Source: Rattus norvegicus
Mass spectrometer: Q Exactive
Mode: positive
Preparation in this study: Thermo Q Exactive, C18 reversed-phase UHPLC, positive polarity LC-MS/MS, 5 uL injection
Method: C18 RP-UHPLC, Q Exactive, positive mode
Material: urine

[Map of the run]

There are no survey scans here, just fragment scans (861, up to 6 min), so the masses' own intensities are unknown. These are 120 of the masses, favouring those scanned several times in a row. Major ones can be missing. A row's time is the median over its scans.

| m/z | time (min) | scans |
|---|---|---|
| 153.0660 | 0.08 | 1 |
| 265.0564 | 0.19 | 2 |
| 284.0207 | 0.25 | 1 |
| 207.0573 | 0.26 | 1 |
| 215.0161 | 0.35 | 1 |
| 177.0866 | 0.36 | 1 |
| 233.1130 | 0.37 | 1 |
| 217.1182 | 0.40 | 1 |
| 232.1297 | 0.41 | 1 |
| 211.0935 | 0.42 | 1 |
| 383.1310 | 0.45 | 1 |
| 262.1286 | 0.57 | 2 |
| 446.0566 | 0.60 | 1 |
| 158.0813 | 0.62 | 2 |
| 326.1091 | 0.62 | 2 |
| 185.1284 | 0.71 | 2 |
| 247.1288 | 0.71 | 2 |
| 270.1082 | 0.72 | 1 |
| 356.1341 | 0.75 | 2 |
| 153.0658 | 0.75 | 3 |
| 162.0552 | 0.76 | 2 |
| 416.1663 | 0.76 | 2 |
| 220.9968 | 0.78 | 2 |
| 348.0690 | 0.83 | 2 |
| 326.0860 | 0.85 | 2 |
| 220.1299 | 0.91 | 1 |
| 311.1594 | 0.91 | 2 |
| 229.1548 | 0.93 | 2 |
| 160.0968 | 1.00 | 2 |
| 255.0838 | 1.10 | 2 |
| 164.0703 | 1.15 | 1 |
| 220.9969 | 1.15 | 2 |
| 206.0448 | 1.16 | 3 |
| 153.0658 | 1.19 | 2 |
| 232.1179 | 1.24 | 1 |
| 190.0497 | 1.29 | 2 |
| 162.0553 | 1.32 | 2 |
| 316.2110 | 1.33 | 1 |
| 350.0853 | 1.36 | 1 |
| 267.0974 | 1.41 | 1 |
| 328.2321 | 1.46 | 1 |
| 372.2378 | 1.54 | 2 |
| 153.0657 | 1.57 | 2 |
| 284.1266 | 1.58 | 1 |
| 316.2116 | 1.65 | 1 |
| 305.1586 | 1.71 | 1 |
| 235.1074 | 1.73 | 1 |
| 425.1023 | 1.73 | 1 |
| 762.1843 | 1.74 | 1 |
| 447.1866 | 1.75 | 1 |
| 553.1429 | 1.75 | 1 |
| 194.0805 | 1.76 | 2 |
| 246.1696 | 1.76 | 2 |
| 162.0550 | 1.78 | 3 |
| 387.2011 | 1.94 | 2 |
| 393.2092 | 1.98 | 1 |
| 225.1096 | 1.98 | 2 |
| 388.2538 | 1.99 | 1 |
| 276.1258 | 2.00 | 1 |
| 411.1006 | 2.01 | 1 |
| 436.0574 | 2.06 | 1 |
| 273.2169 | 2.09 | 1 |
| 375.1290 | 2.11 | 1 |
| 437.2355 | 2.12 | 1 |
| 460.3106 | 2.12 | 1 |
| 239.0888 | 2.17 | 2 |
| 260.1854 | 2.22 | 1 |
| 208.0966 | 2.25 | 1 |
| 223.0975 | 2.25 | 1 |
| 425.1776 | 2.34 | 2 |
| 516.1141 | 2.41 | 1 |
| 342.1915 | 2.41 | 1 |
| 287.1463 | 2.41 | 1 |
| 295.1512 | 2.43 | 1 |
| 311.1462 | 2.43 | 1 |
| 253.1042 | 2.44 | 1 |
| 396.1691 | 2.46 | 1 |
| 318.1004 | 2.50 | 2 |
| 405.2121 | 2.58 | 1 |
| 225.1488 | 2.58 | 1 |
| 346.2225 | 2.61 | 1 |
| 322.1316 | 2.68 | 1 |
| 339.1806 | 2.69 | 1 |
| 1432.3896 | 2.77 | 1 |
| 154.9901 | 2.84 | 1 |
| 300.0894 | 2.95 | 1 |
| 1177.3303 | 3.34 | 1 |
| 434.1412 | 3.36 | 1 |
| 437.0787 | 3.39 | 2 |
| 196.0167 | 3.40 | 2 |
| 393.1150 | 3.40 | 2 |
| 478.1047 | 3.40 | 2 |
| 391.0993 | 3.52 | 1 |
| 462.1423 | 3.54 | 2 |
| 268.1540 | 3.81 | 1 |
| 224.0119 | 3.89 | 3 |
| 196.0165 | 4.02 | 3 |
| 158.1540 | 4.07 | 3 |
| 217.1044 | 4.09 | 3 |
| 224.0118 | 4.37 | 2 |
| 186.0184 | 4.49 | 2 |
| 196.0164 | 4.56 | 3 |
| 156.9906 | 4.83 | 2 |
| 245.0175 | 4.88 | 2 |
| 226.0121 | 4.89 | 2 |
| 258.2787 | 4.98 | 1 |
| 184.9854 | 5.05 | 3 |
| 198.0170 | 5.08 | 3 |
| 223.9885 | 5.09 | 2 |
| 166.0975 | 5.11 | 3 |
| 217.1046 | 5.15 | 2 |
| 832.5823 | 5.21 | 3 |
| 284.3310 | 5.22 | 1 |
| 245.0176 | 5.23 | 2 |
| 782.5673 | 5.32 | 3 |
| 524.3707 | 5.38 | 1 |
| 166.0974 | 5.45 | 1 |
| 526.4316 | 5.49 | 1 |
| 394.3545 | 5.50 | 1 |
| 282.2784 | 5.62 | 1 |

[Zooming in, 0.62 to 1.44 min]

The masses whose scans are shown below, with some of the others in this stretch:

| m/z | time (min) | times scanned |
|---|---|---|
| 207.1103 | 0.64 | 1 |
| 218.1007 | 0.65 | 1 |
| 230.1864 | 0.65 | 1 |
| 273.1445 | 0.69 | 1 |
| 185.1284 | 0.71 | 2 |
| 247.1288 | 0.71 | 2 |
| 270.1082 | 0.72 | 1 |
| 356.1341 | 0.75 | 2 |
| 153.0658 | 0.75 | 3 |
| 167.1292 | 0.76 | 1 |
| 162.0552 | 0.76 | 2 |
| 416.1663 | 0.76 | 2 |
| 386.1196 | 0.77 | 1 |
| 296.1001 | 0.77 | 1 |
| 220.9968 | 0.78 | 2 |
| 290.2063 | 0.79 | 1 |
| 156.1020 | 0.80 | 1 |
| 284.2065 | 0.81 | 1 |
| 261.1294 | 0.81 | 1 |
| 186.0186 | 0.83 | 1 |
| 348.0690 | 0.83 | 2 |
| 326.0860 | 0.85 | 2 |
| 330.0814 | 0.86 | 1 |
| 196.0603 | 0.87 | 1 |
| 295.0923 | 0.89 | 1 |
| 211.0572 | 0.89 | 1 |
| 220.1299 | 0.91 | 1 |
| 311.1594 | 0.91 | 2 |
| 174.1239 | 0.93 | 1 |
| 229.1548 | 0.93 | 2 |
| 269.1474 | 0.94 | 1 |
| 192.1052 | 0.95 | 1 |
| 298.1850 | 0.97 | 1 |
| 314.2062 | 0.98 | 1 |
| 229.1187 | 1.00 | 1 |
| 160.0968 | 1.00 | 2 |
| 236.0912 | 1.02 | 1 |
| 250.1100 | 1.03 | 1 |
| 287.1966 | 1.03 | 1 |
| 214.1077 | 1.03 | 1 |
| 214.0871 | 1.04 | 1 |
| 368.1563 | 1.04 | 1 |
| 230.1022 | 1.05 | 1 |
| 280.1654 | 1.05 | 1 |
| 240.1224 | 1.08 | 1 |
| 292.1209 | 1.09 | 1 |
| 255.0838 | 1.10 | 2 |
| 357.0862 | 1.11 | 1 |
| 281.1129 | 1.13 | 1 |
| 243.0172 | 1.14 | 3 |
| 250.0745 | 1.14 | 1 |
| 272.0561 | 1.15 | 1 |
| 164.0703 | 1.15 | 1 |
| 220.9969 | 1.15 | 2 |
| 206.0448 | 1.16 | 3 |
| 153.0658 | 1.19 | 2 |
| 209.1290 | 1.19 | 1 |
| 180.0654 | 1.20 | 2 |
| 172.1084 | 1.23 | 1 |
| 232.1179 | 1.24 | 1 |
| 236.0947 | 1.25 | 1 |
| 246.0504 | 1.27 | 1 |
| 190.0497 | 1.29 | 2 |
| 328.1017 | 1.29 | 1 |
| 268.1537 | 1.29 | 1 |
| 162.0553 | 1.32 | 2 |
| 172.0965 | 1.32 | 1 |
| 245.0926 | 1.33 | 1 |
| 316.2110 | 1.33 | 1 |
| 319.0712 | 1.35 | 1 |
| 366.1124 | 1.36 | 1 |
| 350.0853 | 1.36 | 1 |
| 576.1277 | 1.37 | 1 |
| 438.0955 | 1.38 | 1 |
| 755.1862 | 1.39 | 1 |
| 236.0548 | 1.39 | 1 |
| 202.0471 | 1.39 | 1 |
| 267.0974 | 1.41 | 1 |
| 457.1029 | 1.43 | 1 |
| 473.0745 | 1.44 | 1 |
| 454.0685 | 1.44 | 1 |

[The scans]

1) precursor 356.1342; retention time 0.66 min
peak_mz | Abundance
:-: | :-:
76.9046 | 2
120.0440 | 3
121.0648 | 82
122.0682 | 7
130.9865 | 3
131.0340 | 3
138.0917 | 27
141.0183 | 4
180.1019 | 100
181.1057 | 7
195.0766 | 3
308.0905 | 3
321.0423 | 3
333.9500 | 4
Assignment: Likely formula C16H21NO8 ([M+H]+, ion C16H22NO8+).
Structure candidates for C16H21NO8 [M+H]+, most likely first:
  0.21 CC(=O)NCCc1ccc(OC2OC(C(=O)O)C(O)C(O)C2O)cc1 (in silico)
  0.79 other
Assigned peaks:
  180.1019 C10H14NO2+
  141.0183 C6H5O4+
  138.0917 C8H12NO+
  121.0648 C8H9O+

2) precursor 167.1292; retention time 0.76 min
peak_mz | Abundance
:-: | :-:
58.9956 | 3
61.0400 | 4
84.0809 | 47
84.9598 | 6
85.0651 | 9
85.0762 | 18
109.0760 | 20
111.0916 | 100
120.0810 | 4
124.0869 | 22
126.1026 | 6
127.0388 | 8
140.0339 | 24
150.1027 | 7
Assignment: Composition C8H15N4+; not identified further.
Assigned peaks:
  150.1027 C8H12N3+ (loss of NH3)
  126.1026 C6H12N3+ (loss of C2H3N)
  124.0869 C6H10N3+ (loss of C2H5N)
  111.0916 C6H11N2+ (loss of C2H4N2)
  109.0760 C6H9N2+ (loss of C2H6N2)
  85.0762 C4H9N2+ (loss of C4H6N2)
  84.0809 C5H10N+ (loss of C3H5N3)

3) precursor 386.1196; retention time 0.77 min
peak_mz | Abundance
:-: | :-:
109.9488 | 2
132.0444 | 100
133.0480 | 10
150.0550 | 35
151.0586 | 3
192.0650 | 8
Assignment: Formula candidates: C15H20N3O9+ 0.77; C16H24N3O4S2+ 0.10. The first would be C15H19N3O9 as [M+H]+. Under C15H20N3O9+: assigned ions: 192.0650 C10H10NO3+, 150.0550 C8H8NO2+, 132.0444 C8H6NO+. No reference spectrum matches.

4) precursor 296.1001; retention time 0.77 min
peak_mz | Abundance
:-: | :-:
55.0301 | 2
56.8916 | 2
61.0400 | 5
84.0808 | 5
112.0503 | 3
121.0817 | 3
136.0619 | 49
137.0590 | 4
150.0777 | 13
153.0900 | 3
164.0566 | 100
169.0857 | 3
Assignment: By mass alone: 164.0566 C6H6N5O+, 150.0777 C6H8N5+, 136.0619 C5H6N5+. No formula scored well. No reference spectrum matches.

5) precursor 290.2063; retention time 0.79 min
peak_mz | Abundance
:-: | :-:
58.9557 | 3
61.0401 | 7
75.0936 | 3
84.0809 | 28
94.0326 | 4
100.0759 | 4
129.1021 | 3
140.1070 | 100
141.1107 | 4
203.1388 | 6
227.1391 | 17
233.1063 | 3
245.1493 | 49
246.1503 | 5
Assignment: Best ion formula, uncertain: C13H28N3O4+.
Assigned peaks:
  245.1493 C11H21N2O4+ (loss of C2H7N)
  227.1391 C11H19N2O3+
  203.1388 C9H19N2O3+ (loss of C4H9NO)
  140.1070 C8H14NO+
  84.0809 C5H10N+

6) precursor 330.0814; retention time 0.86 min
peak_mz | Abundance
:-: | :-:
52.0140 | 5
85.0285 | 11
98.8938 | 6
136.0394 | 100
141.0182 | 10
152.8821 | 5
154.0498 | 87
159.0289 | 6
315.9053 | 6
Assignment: Likely formula C13H15NO9 ([M+H]+, ion C13H16NO9+). Class: Organooxygen compounds.
Assigned peaks:
  159.0289 C6H7O5+
  154.0498 C7H8NO3+
  141.0182 C6H5O4+
  136.0394 C7H6NO2+
  85.0285 C4H5O2+

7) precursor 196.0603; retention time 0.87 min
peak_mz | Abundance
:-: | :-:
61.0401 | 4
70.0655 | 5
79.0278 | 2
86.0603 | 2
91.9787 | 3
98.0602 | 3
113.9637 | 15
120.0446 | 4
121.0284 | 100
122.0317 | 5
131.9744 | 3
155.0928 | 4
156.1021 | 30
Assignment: Composition C9H10NO4+; not identified further.
Assigned peaks:
  121.0284 C7H5O2+ (loss of C2H5NO2)
  120.0446 C7H6NO+ (loss of C2H4O3)

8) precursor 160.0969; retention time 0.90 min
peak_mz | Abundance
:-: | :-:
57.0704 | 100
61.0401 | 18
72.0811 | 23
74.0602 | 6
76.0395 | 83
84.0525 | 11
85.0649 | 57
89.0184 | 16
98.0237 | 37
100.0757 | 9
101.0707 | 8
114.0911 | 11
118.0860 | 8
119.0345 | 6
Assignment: Composition C7H14NO3+; not identified further. Class: Carboxylic acids and derivatives.
Assigned peaks:
  118.0860 C5H12NO2+ (loss of C2H2O)
  114.0911 C6H12NO+ (loss of CH2O2)
  100.0757 C5H10NO+ (loss of C2H4O2)
  98.0237 C4H4NO2+
  85.0649 C5H9O+ (loss of C2H5NO2)
  76.0395 C2H6NO2+ (loss of C5H8O)
  74.0602 C3H8NO+ (loss of C4H6O2)
  72.0811 C4H10N+ (loss of C3H4O3)
  57.0704 C4H9+

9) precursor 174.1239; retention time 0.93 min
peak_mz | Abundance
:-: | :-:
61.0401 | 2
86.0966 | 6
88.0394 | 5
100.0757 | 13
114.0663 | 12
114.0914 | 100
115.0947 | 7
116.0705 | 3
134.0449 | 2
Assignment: Likely formula C7H15N3O2 ([M+H]+, ion C7H16N3O2+).
Structure candidates for C7H15N3O2 [M+H]+, most likely first:
  0.09 N-[4-(carbamoylamino)butyl]acetamide, CC(=O)NCCCCNC(N)=O (in silico)
  0.05 propyl 2-[carbamimidoyl(methyl)amino]acetate, CCCOC(=O)CN(C)C(=N)N
  0.86 other
Assigned peaks:
  114.0914 C6H12NO+ (loss of CH4N2O)
  114.0663 C4H8N3O+ (loss of C3H8O)
  100.0757 C5H10NO+ (loss of C2H6N2O)
  88.0394 C3H6NO2+ (loss of C4H10N2)
  86.0966 C5H12N+ (loss of C2H4N2O2)

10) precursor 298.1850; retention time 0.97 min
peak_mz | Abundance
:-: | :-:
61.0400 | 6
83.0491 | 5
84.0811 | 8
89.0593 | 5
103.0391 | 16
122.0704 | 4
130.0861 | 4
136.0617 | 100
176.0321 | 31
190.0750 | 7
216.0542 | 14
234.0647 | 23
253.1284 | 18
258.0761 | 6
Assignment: Precursor loses C2H7N to 253.1284. By mass alone: 84.0811 C5H10N+, 83.0491 C5H7O+. No formula scored well. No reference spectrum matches.

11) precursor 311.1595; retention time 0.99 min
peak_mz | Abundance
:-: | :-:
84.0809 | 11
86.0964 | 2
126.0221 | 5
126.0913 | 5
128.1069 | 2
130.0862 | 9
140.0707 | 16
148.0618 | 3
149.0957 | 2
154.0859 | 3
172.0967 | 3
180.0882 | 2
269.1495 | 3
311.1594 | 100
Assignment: Likely formula C15H22N2O5 ([M+H]+, ion C15H23N2O5+). Class: Carboxylic acids and derivatives.
Structure candidates for C15H22N2O5 [M+H]+, most likely first:
  0.07 COc1cn(CCCCC(NC(C)=O)C(=O)O)c(C)cc1=O (in silico)
  0.03 CCc1c(O)c(=O)ccn1CCCCC(NC(C)=O)C(=O)O (in silico)
  0.90 other
Assigned peaks:
  311.1594 C15H23N2O5+ (precursor)
  269.1495 C13H21N2O4+ (loss of C2H2O)
  172.0967 C8H14NO3+
  154.0859 C8H12NO2+
  149.0957 C10H13O+
  140.0707 C7H10NO2+
  130.0862 C6H12NO2+
  128.1069 C7H14NO+
  126.0913 C7H12NO+
  86.0964 C5H12N+
  84.0809 C5H10N+

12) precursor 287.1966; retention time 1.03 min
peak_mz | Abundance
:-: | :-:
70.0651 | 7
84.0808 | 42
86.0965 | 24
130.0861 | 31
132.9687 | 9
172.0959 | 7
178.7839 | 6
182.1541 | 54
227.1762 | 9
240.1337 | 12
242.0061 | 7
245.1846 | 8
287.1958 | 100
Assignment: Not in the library, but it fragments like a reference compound (CCCNCCCCC(NC(C)=O)C(=O)O) offset by +56.0262 = +C3H4O. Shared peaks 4, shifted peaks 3. So [M+H]+ of C14H26N2O4. The scaffold is a hypothesis.
Assigned peaks:
  287.1958 C14H27N2O4+ (precursor)
  227.1762 C12H23N2O2+ (loss of C2H4O2)
  182.1541 C11H20NO+
  172.0959 C8H14NO3+
  130.0861 C6H12NO2+
  86.0965 C5H12N+
  84.0808 C5H10N+

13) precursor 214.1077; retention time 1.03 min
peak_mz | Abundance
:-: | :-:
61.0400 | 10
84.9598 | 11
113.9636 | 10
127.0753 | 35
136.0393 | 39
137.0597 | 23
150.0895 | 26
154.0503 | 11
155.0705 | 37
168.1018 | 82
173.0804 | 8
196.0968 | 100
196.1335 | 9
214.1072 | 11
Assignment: Likely formula C10H15NO4 ([M+H]+, ion C10H16NO4+).
Assigned peaks:
  214.1072 C10H16NO4+ (precursor)
  196.0968 C10H14NO3+ (loss of H2O)
  173.0804 C8H13O4+ (loss of C2H3N)
  168.1018 C9H14NO2+ (loss of CH2O2)
  155.0705 C8H11O3+ (loss of C2H5NO)
  154.0503 C7H8NO3+ (loss of C3H8O)
  137.0597 C8H9O2+ (loss of C2H7NO2)
  136.0393 C7H6NO2+
  127.0753 C7H11O2+ (loss of C3H5NO2)

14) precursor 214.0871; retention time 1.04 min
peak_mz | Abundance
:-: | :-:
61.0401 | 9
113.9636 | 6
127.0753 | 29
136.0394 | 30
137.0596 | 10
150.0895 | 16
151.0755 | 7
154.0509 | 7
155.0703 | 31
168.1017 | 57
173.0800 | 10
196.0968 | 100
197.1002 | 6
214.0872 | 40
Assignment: Precursor loses C6H6 to 136.0394. No formula scored well. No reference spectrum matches.

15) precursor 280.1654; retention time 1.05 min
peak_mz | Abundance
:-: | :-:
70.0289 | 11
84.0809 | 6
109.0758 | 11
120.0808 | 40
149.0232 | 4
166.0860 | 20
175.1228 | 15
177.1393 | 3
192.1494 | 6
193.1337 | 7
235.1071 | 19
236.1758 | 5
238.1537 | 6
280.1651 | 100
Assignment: Ion C14H22N3O3+; neutral C14H21N3O3, RDBE 6; structure open.
Assigned peaks:
  280.1651 C14H22N3O3+ (precursor)
  236.1758 C13H22N3O+ (loss of CO2)
  235.1071 C12H15N2O3+ (loss of C2H7N)
  193.1337 C11H17N2O+ (loss of C3H5NO2)
  192.1494 C11H18N3+ (loss of C3H4O3)
  177.1393 C11H17N2+
  175.1228 C11H15N2+
  166.0860 C9H12NO2+
  149.0232 C8H5O3+
  120.0808 C8H10N+
  109.0758 C6H9N2+
  84.0809 C5H10N+
  70.0289 C3H4NO+

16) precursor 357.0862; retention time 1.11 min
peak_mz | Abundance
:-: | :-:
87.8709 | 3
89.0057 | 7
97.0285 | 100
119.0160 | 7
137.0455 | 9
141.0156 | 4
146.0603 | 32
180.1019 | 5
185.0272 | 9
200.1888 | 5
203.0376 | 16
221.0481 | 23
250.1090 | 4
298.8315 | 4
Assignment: Likely formula C13H16N4O6S ([M+H]+, ion C13H17N4O6S+). Class: 5'-deoxyribonucleosides.
Structure candidates for C13H16N4O6S [M+H]+, most likely first:
  0.24 O=C(O)CCSCC1OC(n2cnc3c(=O)[nH]cnc32)C(O)C1O (in silico)
  0.76 other
Assigned peaks:
  221.0481 C8H13O5S+
  185.0272 C8H9O3S+
  180.1019 C10H14NO2+
  146.0603 C9H8NO+
  137.0455 C5H5N4O+
  119.0160 C4H7O2S+
  97.0285 C5H5O2+
  89.0057 C3H5OS+

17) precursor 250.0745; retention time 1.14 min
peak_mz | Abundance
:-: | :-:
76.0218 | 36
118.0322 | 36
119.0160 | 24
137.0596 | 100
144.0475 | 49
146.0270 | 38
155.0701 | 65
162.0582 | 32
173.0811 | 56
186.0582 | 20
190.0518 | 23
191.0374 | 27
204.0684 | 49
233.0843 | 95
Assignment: Likely formula C9H15NO5S ([M+H]+, ion C9H16NO5S+).
Structure candidates for C9H15NO5S [M+H]+, most likely first:
  0.15 CC(=O)NC(CSCC(C)C(=O)O)C(=O)O
  0.10 3-[(2R)-2-acetamido-2-carboxyethyl]sulfanylbutanoic acid, CC(=O)NC(CSC(C)CC(=O)O)C(=O)O
  0.75 other
Assigned peaks:
  204.0684 C8H14NO3S+ (loss of CH2O2)
  191.0374 C7H11O4S+ (loss of C2H5NO)
  186.0582 C8H12NO2S+ (loss of CH2O2 + H2O)
  173.0811 C8H13O4+ (loss of CH3NOS)
  162.0582 C6H12NO2S+ (loss of C3H4O3)
  155.0701 C8H11O3+ (loss of CH5NO2S)
  146.0270 C5H8NO2S+
  144.0475 C6H10NOS+
  137.0596 C8H9O2+
  119.0160 C4H7O2S+
  118.0322 C4H8NOS+
  76.0218 C2H6NS+

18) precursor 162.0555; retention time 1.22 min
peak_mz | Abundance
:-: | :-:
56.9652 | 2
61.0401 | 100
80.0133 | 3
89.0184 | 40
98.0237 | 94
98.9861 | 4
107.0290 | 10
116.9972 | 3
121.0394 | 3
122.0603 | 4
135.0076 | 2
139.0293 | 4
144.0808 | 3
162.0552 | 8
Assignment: Best ion formula, uncertain: C9H8NO2+. Another ion of the same compound would help confirm this. Some main peaks are unassigned, so the spectrum may be mixed.

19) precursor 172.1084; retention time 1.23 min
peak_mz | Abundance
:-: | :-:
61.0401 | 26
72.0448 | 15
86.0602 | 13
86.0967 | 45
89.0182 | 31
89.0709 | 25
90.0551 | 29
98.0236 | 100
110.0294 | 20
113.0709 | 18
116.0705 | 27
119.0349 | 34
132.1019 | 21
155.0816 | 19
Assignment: Likely formula C7H13N3O2 ([M+H]+, ion C7H14N3O2+).
Assigned peaks:
  155.0816 C7H11N2O2+ (loss of NH3)
  132.1019 C6H14NO2+ (loss of CN2)
  116.0705 C5H10NO2+ (loss of C2H4N2)
  113.0709 C5H9N2O+ (loss of C2H5NO)
  98.0236 C4H4NO2+ (loss of C3H10N2)
  90.0551 C3H8NO2+ (loss of C4H6N2)
  89.0709 C3H9N2O+ (loss of C4H5NO)
  86.0967 C5H12N+ (loss of C2H2N2O2)
  86.0602 C4H8NO+ (loss of C3H6N2O)
  72.0448 C3H6NO+

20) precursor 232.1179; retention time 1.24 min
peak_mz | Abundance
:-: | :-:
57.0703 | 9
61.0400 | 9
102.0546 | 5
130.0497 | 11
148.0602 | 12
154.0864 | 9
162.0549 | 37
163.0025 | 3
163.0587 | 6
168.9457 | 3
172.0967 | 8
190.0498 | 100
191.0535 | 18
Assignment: Likely formula C10H17NO5 ([M+H]+, ion C10H18NO5+). Some main peaks are unassigned, so the spectrum may be mixed.

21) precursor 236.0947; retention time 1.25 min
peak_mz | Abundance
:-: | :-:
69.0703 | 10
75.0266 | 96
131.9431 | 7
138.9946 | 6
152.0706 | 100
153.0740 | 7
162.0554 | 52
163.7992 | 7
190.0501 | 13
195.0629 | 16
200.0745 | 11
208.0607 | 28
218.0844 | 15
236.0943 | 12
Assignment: Best ion formula, uncertain: C9H18NO4S+. The call may need more than this one scan.
Assigned peaks:
  236.0943 C9H18NO4S+ (precursor)
  218.0844 C9H16NO3S+ (loss of H2O)
  200.0745 C9H14NO2S+ (loss of 2 H2O)
  152.0706 C8H10NO2+
  75.0266 C3H7S+
  69.0703 C5H9+

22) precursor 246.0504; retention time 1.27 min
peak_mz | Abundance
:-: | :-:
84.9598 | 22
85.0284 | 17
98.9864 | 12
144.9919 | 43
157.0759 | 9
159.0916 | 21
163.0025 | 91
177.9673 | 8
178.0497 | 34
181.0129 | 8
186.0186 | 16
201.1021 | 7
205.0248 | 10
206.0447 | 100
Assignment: By mass alone: 85.0284 C4H5O2+. No formula scored well. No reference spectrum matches.

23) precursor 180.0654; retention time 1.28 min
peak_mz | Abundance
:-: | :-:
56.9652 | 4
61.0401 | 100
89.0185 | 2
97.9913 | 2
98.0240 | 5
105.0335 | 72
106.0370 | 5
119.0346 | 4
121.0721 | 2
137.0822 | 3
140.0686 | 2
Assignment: Composition C9H10NO3+; not identified further. Some main peaks are unassigned, so the spectrum may be mixed.

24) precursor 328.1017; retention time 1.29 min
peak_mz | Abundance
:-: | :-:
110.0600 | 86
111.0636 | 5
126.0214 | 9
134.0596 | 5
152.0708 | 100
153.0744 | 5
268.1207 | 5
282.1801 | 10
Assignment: Tentatively CC(=O)Nc1ccccc1OC1OC(C(=O)O)C(O)C(O)C1O or a related isomer (C14H17NO8, [M+H]+). Class: Organooxygen compounds.
Assigned peaks:
  152.0708 C8H10NO2+
  134.0596 C8H8NO+
  110.0600 C6H8NO+

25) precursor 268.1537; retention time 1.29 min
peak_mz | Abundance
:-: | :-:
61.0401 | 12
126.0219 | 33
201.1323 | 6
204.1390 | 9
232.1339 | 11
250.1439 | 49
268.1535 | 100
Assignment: Best ion formula, uncertain: C14H22NO4+.
Assigned peaks:
  268.1535 C14H22NO4+ (precursor)
  250.1439 C14H20NO3+ (loss of H2O)
  232.1339 C14H18NO2+ (loss of 2 H2O)
  204.1390 C13H18NO+ (loss of CH2O2 + H2O)

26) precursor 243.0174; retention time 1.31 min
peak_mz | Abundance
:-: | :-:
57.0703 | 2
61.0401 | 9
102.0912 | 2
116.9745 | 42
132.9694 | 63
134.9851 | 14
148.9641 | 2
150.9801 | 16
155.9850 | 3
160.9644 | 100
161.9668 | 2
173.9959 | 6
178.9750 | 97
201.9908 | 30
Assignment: Reads as inorganic or metal-containing ion.

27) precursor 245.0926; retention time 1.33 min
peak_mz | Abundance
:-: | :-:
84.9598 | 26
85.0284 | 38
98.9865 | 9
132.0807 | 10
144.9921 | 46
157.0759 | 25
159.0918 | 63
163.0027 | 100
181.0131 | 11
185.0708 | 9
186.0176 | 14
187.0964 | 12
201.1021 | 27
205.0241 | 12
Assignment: Precursor loses CO2 to 201.1021, C3H2O3 to 159.0918. By mass alone: 159.0918 C10H11N2+, 157.0759 C10H9N2+, 132.0807 C9H10N+, 85.0284 C4H5O2+. No formula scored well. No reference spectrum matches.

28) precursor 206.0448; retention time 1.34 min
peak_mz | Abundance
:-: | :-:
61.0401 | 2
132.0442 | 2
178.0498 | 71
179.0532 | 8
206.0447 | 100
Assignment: Likely formula C10H7NO4 ([M+H]+, ion C10H8NO4+). Class: Quinolines and derivatives.
Structure candidates for C10H7NO4 [M+H]+, most likely first:
  0.36 xanthurenic acid, O=C(O)c1cc(O)c2cccc(O)c2n1
  0.05 6-hydroxykynurenic acid, O=C(O)c1cc(=O)c2cc(O)ccc2[nH]1
  0.04 (8-hydroxy-4-oxo-1H-quinolin-2-yl) formate, O=COc1cc(=O)c2cccc(O)c2[nH]1
  0.55 other
Assigned peaks:
  206.0447 C10H8NO4+ (precursor)
  178.0498 C9H8NO3+ (loss of CO)

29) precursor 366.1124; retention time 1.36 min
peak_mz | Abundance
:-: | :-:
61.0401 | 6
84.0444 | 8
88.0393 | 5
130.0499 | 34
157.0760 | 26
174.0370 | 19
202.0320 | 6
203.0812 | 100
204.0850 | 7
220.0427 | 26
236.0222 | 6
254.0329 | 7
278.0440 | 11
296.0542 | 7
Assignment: Best ion formula, uncertain: C16H20N3O5S+.
Structure candidates for C16H19N3O5S [M+H]+, most likely first:
  0.17 CC(=O)NC(CSC(c1c[nH]c2ccccc12)C(N)C(=O)O)C(=O)O (in silico)
  0.83 other
Assigned peaks:
  220.0427 C11H10NO2S+
  203.0812 C11H11N2O2+
  202.0320 C11H8NOS+
  174.0370 C10H8NS+
  157.0760 C10H9N2+
  130.0499 C5H8NO3+
  88.0393 C3H6NO2+
  84.0444 C4H6NO+

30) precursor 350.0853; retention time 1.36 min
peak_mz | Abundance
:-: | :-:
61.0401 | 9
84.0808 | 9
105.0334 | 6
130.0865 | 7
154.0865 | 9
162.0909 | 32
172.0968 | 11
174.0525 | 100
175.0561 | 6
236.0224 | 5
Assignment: Best ion formula, uncertain: C14H17NNaO8+. Another ion of the same compound would help confirm this.
Assigned peaks:
  174.0525 C8H9NNaO2+
  172.0968 C8H14NO3+
  162.0909 C10H12NO+
  154.0865 C8H12NO2+
  130.0865 C6H12NO2+
  105.0334 C7H5O+
  84.0808 C5H10N+

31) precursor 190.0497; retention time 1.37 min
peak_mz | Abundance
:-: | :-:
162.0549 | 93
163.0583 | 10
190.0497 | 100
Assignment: Likely formula C10H7NO3 ([M+H]+, ion C10H8NO3+).
Structure candidates for C10H7NO3 [M+H]+, most likely first:
  0.13 Kynurenic acid, O=C(O)c1cc(=O)c2ccccc2[nH]1
  0.87 other
Assigned peaks:
  190.0497 C10H8NO3+ (precursor)
  162.0549 C9H8NO2+ (loss of CO)

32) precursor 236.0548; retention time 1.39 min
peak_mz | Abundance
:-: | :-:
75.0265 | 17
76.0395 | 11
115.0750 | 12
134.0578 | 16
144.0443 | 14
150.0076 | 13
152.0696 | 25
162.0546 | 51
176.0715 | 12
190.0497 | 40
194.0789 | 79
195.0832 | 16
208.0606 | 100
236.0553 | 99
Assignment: Likely formula C11H9NO5 ([M+H]+, ion C11H10NO5+).
Assigned peaks:
  236.0553 C11H10NO5+ (precursor)
  208.0606 C10H10NO4+ (loss of CO)
  190.0497 C10H8NO3+ (loss of CH2O2)
  162.0546 C9H8NO2+ (loss of C2H2O3)
  152.0696 C8H10NO2+ (loss of C3O3)
  144.0443 C9H6NO+ (loss of C2H4O4)

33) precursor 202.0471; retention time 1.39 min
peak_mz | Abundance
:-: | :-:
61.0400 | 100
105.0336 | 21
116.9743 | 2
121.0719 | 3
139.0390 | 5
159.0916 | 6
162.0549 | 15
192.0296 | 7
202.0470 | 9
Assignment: By mass alone: 139.0390 C7H7O3+. No formula scored well. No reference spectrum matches.

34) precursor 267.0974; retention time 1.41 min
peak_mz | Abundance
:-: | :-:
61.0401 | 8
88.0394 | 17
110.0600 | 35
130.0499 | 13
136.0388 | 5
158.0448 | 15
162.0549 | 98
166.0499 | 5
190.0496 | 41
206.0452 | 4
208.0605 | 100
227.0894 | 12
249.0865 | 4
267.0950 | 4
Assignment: C12H14N2O5, [M+H]+: CC(=O)NC(CC(=O)c1cccc(O)c1N)C(=O)O or an isomer (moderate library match).
Assigned peaks:
  267.0950 C12H15N2O5+ (precursor)
  249.0865 C12H13N2O4+ (loss of H2O)
  208.0605 C10H10NO4+ (loss of C2H5NO)
  190.0496 C10H8NO3+ (loss of C2H7NO2)
  166.0499 C8H8NO3+
  162.0549 C9H8NO2+
  158.0448 C6H8NO4+
  136.0388 C7H6NO2+
  130.0499 C5H8NO3+
  110.0600 C6H8NO+
  88.0394 C3H6NO2+

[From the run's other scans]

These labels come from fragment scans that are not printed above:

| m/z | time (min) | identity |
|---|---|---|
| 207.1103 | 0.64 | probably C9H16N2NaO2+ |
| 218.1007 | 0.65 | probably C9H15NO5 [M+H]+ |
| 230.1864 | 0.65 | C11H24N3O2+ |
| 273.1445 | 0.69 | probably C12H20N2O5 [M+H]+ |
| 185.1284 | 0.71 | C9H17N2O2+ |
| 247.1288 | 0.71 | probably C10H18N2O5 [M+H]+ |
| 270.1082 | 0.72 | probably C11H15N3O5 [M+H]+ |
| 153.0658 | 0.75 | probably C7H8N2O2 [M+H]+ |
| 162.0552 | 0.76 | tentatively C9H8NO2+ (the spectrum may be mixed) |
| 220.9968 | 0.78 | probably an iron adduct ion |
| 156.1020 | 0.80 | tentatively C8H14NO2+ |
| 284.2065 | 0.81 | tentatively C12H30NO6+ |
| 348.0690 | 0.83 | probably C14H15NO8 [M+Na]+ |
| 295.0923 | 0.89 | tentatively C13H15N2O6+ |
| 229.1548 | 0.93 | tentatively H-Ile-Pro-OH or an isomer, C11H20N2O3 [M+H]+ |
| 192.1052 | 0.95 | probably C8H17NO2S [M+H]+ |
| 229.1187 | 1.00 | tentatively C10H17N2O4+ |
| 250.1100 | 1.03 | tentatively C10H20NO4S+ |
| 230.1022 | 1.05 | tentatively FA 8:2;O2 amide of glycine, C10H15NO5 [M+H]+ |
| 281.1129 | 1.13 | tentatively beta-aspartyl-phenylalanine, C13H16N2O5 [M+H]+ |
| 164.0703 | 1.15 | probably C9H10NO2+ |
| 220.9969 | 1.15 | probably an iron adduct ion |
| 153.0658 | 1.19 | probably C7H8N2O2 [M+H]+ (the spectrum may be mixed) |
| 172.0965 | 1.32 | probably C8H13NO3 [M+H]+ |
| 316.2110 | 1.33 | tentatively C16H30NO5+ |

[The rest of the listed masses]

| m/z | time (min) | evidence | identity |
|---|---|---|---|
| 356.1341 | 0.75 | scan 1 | probably C16H21NO8 [M+H]+ |
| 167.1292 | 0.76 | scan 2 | C8H15N4+ |
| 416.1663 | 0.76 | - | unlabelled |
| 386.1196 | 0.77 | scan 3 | unlabelled |
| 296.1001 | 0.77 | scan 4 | unlabelled |
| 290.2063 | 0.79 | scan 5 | tentatively C13H28N3O4+ |
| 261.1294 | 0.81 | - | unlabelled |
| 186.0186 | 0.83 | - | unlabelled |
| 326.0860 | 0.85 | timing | probably [M+H]+ of the molecule that gives 348.0690 (C14H15NO8) |
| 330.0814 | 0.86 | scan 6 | probably C13H15NO9 [M+H]+ |
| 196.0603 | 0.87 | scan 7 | C9H10NO4+ |
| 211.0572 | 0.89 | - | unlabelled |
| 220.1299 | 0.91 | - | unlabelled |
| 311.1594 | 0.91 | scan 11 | probably C15H22N2O5 [M+H]+ |
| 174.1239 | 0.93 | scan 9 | probably C7H15N3O2 [M+H]+ |
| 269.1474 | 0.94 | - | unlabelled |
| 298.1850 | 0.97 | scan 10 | unlabelled |
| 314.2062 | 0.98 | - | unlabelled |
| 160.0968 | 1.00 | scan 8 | C7H14NO3+ |
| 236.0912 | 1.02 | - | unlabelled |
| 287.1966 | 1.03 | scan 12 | probably C14H26N2O4 [M+H]+ |
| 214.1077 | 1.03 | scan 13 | probably C10H15NO4 [M+H]+ |
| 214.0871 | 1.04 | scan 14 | unlabelled |
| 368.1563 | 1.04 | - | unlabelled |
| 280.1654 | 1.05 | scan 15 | C14H22N3O3+ |
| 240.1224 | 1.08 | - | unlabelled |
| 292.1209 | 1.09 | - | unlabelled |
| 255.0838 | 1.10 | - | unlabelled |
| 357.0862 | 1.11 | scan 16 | probably C13H16N4O6S [M+H]+ |
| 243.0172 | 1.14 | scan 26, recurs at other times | probably an inorganic or metal-containing ion (perhaps background, or a peak's tail) |
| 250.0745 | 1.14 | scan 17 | probably C9H15NO5S [M+H]+ |
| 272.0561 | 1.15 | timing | probably [M+Na]+ of the molecule that gives 250.0745 (C9H15NO5S) |
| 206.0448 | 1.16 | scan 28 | probably C10H7NO4 [M+H]+ |
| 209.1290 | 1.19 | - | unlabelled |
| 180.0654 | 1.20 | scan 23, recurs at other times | probably C9H10NO3+ (the spectrum may be mixed) (perhaps background, or a peak's tail) |
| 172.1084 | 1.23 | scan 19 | probably C7H13N3O2 [M+H]+ |
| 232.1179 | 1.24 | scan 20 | probably C10H17NO5 [M+H]+ (the spectrum may be mixed) |
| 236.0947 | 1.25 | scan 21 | tentatively C9H18NO4S+ |
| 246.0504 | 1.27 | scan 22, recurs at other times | unlabelled (perhaps background, or a peak's tail) |
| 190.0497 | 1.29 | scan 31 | probably C10H7NO3 [M+H]+ |
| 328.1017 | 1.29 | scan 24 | tentatively CC(=O)Nc1ccccc1OC1OC(C(=O)O)C(O)C(O)C1O or an isomer, C14H17NO8 [M+H]+ |
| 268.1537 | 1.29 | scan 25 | tentatively C14H22NO4+ |
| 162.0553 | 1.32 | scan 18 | tentatively C9H8NO2+ (the spectrum may be mixed) |
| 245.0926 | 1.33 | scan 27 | unlabelled |
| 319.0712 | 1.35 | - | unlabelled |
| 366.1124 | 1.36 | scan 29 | tentatively C16H20N3O5S+ |
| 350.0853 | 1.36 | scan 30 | tentatively C14H17NNaO8+ |
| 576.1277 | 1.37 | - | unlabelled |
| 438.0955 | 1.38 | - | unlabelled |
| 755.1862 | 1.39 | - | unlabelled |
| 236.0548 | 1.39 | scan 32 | probably C11H9NO5 [M+H]+ |
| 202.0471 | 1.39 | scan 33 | unlabelled |
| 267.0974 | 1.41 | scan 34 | tentatively CC(=O)NC(CC(=O)c1cccc(O)c1N)C(=O)O or an isomer, C12H14N2O5 [M+H]+ |
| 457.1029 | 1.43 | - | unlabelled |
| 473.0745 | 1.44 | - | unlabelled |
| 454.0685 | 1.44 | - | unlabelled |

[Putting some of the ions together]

- At 0.83 min, 2 masses probably come from one molecule, C14H15NO8: 348.0690 [M+Na]+ and 326.0860 [M+H]+.
- At 1.14 min, 2 masses probably come from one molecule, C9H15NO5S: 250.0745 [M+H]+ and 272.0561 [M+Na]+.